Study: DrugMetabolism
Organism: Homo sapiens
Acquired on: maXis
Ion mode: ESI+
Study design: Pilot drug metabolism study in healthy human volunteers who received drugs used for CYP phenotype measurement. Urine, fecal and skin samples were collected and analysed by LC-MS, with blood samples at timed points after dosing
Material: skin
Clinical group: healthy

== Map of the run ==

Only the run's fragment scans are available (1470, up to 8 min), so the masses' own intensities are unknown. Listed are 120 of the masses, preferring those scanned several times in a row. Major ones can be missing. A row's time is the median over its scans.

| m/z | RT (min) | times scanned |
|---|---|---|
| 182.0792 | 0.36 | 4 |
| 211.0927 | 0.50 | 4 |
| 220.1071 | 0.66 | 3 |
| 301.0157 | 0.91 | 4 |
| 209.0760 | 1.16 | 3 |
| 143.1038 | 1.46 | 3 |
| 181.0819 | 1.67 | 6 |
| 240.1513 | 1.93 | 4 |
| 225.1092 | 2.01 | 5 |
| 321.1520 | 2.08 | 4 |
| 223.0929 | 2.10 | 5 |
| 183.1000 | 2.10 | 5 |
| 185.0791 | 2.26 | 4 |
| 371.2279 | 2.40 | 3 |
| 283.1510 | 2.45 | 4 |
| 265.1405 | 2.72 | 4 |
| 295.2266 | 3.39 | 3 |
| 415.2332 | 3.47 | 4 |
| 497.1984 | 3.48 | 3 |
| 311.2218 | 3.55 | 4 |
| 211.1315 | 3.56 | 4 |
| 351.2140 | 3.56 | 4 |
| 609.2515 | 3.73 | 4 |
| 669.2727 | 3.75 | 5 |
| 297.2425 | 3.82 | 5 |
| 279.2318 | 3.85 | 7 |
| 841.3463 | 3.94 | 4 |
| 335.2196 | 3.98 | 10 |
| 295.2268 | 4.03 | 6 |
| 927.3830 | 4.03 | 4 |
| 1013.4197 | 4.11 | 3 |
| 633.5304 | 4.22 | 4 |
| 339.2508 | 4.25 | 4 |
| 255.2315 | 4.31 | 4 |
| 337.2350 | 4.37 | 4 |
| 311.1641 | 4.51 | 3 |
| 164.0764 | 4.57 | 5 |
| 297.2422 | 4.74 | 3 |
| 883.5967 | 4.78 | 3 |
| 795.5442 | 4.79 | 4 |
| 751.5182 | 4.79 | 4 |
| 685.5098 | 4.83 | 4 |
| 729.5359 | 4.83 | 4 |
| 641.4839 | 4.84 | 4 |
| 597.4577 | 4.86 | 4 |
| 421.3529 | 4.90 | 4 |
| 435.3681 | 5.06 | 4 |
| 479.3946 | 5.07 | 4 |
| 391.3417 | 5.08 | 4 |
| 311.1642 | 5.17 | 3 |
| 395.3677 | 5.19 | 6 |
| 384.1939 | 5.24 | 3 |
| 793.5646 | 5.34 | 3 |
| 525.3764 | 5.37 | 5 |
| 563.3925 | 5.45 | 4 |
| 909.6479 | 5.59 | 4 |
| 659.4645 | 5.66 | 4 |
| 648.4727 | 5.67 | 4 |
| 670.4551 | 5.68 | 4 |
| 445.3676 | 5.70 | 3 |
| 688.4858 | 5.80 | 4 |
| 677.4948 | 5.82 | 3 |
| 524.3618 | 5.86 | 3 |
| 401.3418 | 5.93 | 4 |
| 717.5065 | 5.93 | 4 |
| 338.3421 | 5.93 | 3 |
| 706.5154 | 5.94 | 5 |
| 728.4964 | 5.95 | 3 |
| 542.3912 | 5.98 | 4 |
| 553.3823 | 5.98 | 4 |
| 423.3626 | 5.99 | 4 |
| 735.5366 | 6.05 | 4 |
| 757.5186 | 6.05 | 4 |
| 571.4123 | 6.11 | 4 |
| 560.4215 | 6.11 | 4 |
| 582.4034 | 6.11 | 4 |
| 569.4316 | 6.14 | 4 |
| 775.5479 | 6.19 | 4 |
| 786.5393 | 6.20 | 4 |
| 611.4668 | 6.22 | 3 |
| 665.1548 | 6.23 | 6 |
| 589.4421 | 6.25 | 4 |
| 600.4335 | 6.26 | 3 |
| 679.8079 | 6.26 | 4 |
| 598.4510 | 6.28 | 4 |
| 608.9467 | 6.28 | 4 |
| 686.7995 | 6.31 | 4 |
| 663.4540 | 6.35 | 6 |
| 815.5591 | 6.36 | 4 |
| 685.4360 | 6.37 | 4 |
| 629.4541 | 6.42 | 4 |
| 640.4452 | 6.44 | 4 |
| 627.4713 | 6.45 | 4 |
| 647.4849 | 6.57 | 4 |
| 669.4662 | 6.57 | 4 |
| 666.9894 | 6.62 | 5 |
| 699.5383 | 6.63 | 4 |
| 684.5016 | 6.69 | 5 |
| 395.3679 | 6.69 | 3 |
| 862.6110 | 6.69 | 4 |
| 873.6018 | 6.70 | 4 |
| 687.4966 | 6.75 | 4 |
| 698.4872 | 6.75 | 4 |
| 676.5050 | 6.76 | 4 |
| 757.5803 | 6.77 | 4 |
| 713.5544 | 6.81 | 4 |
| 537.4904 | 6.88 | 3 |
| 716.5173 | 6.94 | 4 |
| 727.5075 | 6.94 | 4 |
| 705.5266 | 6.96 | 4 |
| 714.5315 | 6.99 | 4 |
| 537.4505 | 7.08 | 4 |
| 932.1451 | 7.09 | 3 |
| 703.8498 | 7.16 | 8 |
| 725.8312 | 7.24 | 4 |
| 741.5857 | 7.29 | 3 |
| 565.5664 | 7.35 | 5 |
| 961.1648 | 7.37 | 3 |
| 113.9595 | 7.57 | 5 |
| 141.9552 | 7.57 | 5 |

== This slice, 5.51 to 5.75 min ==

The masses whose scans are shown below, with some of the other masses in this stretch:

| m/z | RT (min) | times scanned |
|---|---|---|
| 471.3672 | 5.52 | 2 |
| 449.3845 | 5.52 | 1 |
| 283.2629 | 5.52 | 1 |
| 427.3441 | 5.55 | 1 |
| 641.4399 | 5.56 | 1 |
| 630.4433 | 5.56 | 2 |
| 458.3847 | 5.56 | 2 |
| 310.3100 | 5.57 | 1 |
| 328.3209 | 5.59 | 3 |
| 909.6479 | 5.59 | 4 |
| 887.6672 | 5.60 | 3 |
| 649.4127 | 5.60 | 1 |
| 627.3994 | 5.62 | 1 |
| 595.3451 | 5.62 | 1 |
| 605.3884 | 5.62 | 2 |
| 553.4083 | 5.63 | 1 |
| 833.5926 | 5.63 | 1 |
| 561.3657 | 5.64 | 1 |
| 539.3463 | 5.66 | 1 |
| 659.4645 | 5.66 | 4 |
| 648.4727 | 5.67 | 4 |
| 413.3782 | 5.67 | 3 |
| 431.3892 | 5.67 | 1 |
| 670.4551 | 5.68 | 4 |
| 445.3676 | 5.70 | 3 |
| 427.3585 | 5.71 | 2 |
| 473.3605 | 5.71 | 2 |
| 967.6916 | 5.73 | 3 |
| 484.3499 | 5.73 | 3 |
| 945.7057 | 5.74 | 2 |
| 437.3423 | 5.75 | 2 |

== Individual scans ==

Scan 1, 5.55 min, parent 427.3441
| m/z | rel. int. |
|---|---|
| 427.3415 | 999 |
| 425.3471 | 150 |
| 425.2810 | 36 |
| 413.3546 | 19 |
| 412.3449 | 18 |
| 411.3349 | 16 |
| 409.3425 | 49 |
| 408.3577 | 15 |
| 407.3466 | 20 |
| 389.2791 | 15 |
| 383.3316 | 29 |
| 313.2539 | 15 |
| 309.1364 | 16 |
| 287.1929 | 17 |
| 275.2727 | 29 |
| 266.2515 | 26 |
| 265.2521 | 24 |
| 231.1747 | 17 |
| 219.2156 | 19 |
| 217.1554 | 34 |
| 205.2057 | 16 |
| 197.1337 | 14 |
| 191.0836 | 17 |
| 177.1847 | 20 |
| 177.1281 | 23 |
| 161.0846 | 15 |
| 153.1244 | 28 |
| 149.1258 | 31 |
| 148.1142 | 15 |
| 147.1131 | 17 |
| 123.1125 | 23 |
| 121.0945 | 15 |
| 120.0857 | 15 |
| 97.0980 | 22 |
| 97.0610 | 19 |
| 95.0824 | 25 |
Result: Best ion formula, uncertain: C23H48NaO5+. Another ion of the same compound would help confirm this.

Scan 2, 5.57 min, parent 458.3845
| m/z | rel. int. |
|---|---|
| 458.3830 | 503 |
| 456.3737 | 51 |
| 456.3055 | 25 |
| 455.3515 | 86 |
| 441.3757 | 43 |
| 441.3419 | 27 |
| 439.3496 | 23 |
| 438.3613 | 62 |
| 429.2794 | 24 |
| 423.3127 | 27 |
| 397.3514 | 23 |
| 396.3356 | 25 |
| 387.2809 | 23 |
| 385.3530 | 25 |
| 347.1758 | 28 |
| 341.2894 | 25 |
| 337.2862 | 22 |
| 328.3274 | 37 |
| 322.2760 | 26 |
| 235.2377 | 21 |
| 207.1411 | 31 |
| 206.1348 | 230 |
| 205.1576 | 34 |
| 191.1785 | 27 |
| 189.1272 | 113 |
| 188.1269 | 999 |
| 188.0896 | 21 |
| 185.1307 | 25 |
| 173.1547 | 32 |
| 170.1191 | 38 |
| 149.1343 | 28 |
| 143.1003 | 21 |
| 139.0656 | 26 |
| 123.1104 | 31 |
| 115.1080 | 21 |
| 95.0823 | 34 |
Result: Best ion formula, uncertain: C26H52NO5+. A better scan would help confirm this.
Fragment ions: m/z 188.1269 C9H18NO3+; m/z 189.1272 C13H17O+; m/z 458.3830 C26H52NO5+ (precursor)

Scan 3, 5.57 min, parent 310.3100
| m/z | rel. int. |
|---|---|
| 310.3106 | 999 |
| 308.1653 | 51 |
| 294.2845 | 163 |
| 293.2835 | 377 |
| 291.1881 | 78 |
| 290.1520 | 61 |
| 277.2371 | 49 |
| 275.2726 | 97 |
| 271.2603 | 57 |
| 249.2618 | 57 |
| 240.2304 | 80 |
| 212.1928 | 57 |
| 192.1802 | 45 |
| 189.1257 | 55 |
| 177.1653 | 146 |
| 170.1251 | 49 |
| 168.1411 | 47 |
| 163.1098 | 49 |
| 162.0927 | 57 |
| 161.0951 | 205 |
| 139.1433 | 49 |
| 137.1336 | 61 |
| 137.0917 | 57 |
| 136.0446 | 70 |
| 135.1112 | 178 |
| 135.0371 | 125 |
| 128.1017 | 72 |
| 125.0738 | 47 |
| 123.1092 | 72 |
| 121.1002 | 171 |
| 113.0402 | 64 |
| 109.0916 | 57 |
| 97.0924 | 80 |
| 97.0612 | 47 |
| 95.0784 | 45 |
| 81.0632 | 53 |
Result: Best ion formula, uncertain: C20H40NO+.

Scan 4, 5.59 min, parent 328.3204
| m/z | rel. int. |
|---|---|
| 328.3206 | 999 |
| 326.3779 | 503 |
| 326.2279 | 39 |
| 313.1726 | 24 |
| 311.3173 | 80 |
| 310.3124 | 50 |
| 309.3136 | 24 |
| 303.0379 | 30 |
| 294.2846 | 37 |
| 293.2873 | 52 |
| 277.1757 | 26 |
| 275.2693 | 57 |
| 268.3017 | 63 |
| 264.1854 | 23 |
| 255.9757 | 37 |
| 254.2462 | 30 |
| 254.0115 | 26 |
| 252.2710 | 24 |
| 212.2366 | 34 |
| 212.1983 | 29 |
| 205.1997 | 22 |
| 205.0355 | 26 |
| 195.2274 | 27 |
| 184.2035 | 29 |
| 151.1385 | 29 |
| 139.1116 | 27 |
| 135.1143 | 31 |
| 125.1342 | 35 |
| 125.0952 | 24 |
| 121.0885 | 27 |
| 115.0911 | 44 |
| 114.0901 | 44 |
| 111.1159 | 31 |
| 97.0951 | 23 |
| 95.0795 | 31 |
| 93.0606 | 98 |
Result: Best ion formula, uncertain: C20H42NO2+.

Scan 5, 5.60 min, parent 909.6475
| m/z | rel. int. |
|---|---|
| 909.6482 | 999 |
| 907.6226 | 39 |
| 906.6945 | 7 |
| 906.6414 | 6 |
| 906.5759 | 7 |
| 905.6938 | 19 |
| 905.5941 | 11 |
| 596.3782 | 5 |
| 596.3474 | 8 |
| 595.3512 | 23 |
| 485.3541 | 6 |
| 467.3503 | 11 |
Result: Best ion formula, uncertain: C46H94NaO15+. Another ion of the same compound would help confirm this.

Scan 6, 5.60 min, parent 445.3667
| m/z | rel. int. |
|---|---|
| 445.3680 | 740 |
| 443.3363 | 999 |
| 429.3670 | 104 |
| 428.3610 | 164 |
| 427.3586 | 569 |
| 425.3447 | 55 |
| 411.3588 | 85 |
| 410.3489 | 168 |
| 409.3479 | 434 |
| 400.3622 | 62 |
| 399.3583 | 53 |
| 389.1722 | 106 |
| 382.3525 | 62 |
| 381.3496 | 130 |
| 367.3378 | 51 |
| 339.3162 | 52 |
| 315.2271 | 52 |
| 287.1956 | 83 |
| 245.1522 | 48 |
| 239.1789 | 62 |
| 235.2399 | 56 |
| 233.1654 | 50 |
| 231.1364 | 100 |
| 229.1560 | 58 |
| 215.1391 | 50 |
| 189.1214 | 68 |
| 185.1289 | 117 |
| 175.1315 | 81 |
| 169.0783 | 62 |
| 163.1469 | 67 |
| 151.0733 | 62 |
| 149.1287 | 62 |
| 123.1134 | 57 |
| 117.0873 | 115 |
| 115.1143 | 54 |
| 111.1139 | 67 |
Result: Best ion formula, uncertain: C29H49O3+.

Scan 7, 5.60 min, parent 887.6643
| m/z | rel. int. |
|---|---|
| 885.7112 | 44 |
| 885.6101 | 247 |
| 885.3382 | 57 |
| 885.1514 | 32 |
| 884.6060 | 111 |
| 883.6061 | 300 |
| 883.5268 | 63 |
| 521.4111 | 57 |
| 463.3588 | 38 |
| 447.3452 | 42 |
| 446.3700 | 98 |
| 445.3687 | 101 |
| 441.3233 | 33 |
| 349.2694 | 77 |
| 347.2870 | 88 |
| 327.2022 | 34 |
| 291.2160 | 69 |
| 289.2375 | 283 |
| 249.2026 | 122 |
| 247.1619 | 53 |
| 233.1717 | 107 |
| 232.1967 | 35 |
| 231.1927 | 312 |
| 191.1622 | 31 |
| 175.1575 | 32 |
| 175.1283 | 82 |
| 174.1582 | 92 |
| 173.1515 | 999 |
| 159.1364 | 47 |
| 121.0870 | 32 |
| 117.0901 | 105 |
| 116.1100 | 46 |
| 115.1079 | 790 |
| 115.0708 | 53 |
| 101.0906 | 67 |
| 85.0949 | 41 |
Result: Best ion formula, uncertain: C46H95O15+. Likely class: Organooxygen compounds.
Chance of each structure for C46H94O15 [M+H]+: CCCCOCC(C)OCC(C)OCC(C)OCC(C)OCC(C)OCC(C)OCC(C)OCC(C)OCC(C)OCC(C)OCC(C)OCC(C)OCC(C)OCC(C)O: 0.37; CCCCOC(C)COC(C)COC(C)COC(C)COC(C)COC(C)COC(C)COC(C)COC(C)COC(C)COC(C)COC(C)COC(C)COC(C)CO: 0.14; other: 0.49
Fragment ions: m/z 117.0901 C6H13O2+; m/z 159.1364 C9H19O2+; m/z 173.1515 C10H21O2+; m/z 231.1927 C13H27O3+; m/z 233.1717 C12H25O4+; m/z 249.2026 C13H29O4+; m/z 289.2375 C16H33O4+; m/z 291.2160 C15H31O5+; m/z 349.2694 C22H37O3+; m/z 445.3687 C29H49O3+; m/z 447.3452 C28H47O4+

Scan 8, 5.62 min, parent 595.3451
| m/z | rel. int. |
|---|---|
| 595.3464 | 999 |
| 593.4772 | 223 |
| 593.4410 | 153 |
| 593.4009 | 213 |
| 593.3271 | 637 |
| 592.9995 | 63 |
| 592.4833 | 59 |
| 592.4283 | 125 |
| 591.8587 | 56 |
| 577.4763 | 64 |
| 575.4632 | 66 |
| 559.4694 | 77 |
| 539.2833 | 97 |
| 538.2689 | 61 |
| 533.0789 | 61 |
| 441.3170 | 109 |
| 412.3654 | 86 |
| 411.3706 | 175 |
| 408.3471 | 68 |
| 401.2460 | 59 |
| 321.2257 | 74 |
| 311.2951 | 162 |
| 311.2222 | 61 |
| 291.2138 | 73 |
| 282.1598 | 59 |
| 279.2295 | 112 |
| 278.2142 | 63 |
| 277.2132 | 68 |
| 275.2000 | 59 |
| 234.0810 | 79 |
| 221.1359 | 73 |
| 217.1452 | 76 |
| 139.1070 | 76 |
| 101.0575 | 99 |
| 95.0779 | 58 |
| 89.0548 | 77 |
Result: Best ion formula, uncertain: C30H52NaO10+. Another ion of the same compound would help confirm this.

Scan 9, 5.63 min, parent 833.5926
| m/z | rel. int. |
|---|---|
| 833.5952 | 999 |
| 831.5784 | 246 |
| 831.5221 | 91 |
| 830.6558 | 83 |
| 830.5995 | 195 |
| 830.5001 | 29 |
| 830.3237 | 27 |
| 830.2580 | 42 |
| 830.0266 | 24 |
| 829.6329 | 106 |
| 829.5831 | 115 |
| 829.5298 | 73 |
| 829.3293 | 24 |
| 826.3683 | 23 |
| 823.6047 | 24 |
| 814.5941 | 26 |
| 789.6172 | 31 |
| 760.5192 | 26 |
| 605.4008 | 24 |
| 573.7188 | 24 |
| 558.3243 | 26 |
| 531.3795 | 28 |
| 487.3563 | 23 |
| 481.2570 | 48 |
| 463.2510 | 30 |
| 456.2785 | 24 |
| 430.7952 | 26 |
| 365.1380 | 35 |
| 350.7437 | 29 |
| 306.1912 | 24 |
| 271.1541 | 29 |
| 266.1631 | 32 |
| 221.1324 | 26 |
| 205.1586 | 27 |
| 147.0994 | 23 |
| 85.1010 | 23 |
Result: Best ion formula, uncertain: C48H83NO8P+. The selected precursor is its M+1 isotope peak.

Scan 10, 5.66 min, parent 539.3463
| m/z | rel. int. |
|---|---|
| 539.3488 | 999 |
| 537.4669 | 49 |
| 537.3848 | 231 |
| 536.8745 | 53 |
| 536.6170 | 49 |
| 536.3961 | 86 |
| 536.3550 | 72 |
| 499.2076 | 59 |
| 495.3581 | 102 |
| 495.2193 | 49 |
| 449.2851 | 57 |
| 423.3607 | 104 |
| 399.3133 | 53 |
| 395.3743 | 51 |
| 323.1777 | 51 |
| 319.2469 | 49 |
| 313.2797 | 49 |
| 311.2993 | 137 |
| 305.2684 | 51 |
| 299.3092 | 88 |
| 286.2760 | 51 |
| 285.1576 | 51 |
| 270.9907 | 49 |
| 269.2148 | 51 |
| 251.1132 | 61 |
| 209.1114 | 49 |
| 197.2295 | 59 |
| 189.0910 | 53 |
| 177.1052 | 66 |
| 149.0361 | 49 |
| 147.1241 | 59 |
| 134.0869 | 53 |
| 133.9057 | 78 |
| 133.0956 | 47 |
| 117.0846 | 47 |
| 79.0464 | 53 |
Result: Neutral losses: CO2 to 495.3581. Fragments with one fitting formula: 147.1241 C5H15N4O+. No formula scored well. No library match.

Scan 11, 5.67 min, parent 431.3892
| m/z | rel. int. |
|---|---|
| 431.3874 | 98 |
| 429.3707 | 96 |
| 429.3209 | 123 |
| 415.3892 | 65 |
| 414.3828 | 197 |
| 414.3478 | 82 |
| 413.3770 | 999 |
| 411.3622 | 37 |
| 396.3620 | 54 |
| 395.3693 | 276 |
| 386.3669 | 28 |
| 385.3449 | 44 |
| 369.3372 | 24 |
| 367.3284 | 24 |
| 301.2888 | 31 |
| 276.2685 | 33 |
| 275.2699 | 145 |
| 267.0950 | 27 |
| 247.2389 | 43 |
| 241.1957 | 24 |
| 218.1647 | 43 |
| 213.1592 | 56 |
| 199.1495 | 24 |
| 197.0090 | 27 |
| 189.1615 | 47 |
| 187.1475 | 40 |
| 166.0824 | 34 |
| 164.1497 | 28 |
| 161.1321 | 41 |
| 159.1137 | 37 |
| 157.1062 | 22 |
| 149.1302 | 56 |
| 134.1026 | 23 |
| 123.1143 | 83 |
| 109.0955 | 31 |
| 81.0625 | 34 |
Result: Likely formula C29H50O2 ([M+H]+, ion C29H51O2+).
Chance of each structure for C29H50O2 [M+H]+: CCC(CCC(C)C1CCC2C3CC=C4CC(O)CCC4(C)C3CC(O)C12C)C(C)C: 0.08; Ikshusterol, CCC(CCC(C)C1CCC2C3C(O)C=C4CC(O)CCC4(C)C3CCC12C)C(C)C: 0.06; Stigmast-4-ene-3,6-diol, CCC(CCC(C)C1CCC2C3CC(O)C4=CC(O)CCC4(C)C3CCC12C)C(C)C: 0.06; CC(C)CCCC(C)C1C(O)CC2C3CC=C4C(C)(C)C(O)CCC4(C)C3CCC21C: 0.05; CCC(CCC(C)C1CCC2C3CCC4CC(O)CCC4(C)C34OC4CC12C)C(C)C: 0.03; other: 0.72
Fragment ions: m/z 149.1302 C11H17+; m/z 161.1321 C12H17+; m/z 189.1615 C14H21+; m/z 247.2389 C18H31+; m/z 275.2699 C20H35+; m/z 385.3449 C27H45O+ loss of C2H6O; m/z 395.3693 C29H47+ loss of 2 H2O; m/z 413.3770 C29H49O+ loss of H2O; m/z 431.3874 C29H51O2+ (precursor)

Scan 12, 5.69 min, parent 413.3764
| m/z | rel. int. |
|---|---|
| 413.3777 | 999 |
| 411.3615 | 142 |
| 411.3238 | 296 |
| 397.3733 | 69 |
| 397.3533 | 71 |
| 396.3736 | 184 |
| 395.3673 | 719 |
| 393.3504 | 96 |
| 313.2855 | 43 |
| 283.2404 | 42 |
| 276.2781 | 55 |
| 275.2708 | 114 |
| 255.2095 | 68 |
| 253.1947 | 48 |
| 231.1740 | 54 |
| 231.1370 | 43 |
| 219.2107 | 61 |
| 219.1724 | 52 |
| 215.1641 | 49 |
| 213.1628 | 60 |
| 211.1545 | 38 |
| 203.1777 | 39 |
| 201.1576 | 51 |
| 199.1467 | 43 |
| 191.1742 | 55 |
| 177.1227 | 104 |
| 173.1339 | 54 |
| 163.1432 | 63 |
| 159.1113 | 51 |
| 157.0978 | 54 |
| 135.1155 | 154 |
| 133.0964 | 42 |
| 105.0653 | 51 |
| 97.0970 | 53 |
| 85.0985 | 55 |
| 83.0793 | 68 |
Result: Appears at about the same time as scan 11, and together they fit one molecule, C29H50O2, as [M+H]+ there and [M+H-H2O]+ here. So this ion is probably C29H49O+.
Fragment ions: m/z 135.1155 C10H15+; m/z 199.1467 C15H19+; m/z 203.1777 C15H23+; m/z 213.1628 C16H21+; m/z 219.1724 C15H23O+; m/z 219.2107 C16H27+; m/z 231.1740 C16H23O+; m/z 255.2095 C19H27+; m/z 275.2708 C20H35+; m/z 283.2404 C21H31+; m/z 313.2855 C23H37+; m/z 395.3673 C29H47+ loss of H2O; m/z 413.3777 C29H49O+ (precursor)

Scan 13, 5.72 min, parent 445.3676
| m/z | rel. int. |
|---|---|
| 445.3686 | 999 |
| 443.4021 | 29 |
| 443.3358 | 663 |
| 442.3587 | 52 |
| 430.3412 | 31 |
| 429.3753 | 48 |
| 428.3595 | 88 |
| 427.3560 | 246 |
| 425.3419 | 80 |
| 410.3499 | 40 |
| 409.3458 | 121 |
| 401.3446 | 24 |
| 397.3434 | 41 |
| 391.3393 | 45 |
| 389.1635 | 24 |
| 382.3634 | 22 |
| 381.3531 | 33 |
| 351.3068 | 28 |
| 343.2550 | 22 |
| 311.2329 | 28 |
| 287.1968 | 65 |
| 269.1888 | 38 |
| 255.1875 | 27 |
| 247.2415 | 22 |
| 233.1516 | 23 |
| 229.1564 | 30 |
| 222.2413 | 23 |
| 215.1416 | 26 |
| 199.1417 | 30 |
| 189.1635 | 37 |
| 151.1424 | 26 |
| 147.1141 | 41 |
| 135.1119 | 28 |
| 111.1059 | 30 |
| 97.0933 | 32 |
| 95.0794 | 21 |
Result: Best ion formula, uncertain: C29H49O3+.

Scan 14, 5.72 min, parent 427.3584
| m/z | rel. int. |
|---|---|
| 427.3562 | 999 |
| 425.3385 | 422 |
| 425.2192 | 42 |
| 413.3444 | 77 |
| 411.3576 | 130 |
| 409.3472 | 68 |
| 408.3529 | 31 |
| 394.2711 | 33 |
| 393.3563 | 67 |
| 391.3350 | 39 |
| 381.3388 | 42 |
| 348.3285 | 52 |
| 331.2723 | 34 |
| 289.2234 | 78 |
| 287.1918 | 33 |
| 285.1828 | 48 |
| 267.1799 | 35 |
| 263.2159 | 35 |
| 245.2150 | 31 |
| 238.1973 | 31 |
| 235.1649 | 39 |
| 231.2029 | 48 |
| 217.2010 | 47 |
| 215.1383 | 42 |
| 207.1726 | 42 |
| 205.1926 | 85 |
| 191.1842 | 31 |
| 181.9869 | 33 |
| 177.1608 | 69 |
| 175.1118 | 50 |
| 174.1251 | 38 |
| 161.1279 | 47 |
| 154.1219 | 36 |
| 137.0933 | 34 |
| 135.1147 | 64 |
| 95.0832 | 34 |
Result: Best ion formula, uncertain: C29H47O2+.

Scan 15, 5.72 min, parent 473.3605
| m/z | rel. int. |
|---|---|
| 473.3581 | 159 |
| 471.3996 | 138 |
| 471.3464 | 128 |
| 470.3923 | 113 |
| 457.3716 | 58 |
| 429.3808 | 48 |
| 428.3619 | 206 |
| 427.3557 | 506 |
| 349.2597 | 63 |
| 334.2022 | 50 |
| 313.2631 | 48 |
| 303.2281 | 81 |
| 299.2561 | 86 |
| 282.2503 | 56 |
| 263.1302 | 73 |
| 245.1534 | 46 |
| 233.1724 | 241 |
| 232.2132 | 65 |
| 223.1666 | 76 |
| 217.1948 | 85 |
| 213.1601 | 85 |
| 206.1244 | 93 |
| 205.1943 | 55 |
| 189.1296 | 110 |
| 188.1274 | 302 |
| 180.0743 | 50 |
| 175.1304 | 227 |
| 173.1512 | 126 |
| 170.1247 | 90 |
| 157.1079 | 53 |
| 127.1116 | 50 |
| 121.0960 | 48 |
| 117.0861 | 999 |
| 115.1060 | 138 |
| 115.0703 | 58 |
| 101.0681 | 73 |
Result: Best ion formula, uncertain: C30H49O4+.

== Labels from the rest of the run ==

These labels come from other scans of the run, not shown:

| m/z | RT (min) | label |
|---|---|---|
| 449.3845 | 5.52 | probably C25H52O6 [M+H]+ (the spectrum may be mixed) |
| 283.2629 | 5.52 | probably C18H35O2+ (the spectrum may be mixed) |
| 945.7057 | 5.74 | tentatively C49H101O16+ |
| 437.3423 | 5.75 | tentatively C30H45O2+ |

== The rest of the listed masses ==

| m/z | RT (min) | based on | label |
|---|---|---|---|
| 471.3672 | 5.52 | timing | probably [M+Na]+ of the molecule that gives 449.3845 (C25H52O6) |
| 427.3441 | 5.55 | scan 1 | tentatively C23H48NaO5+ |
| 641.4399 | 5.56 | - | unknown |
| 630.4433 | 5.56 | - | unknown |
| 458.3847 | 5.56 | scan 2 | tentatively C26H52NO5+ |
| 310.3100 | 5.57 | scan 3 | tentatively C20H40NO+ |
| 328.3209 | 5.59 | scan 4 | tentatively C20H42NO2+ |
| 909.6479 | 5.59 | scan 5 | tentatively C46H94NaO15+ |
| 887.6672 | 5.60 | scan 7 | tentatively C46H95O15+ |
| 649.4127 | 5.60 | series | likely an ethoxylated polymer, one of a series with steps of C2H4O |
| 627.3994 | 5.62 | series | likely an ethoxylated polymer, one of a series with steps of C2H4O |
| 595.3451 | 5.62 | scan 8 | tentatively C30H52NaO10+ |
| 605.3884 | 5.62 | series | likely an ethoxylated polymer, one of a series with steps of C2H4O |
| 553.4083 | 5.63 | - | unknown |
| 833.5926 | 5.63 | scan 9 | perhaps an isotope peak of C48H83NO8P+ |
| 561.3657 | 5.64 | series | likely an ethoxylated polymer, one of a series with steps of C2H4O |
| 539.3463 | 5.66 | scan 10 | unknown |
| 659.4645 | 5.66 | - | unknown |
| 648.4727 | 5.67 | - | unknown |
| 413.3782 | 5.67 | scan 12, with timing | probably [M+H-H2O]+ of the molecule that gives 431.3892 (C29H50O2) |
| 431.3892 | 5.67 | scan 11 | probably C29H50O2 [M+H]+ |
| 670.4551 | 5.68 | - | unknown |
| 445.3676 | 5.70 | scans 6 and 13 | tentatively C29H49O3+ |
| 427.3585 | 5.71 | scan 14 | tentatively C29H47O2+ |
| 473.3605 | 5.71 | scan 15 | tentatively C30H49O4+ |
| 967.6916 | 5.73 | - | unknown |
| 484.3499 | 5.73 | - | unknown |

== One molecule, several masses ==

- At 5.52 min, 2 masses probably come from one molecule, C25H52O6: 449.3845 [M+H]+ and 471.3672 [M+Na]+.
- At 5.67 min, 2 masses probably come from one molecule, C29H50O2: 431.3892 [M+H]+ and 413.3782 [M+H-H2O]+.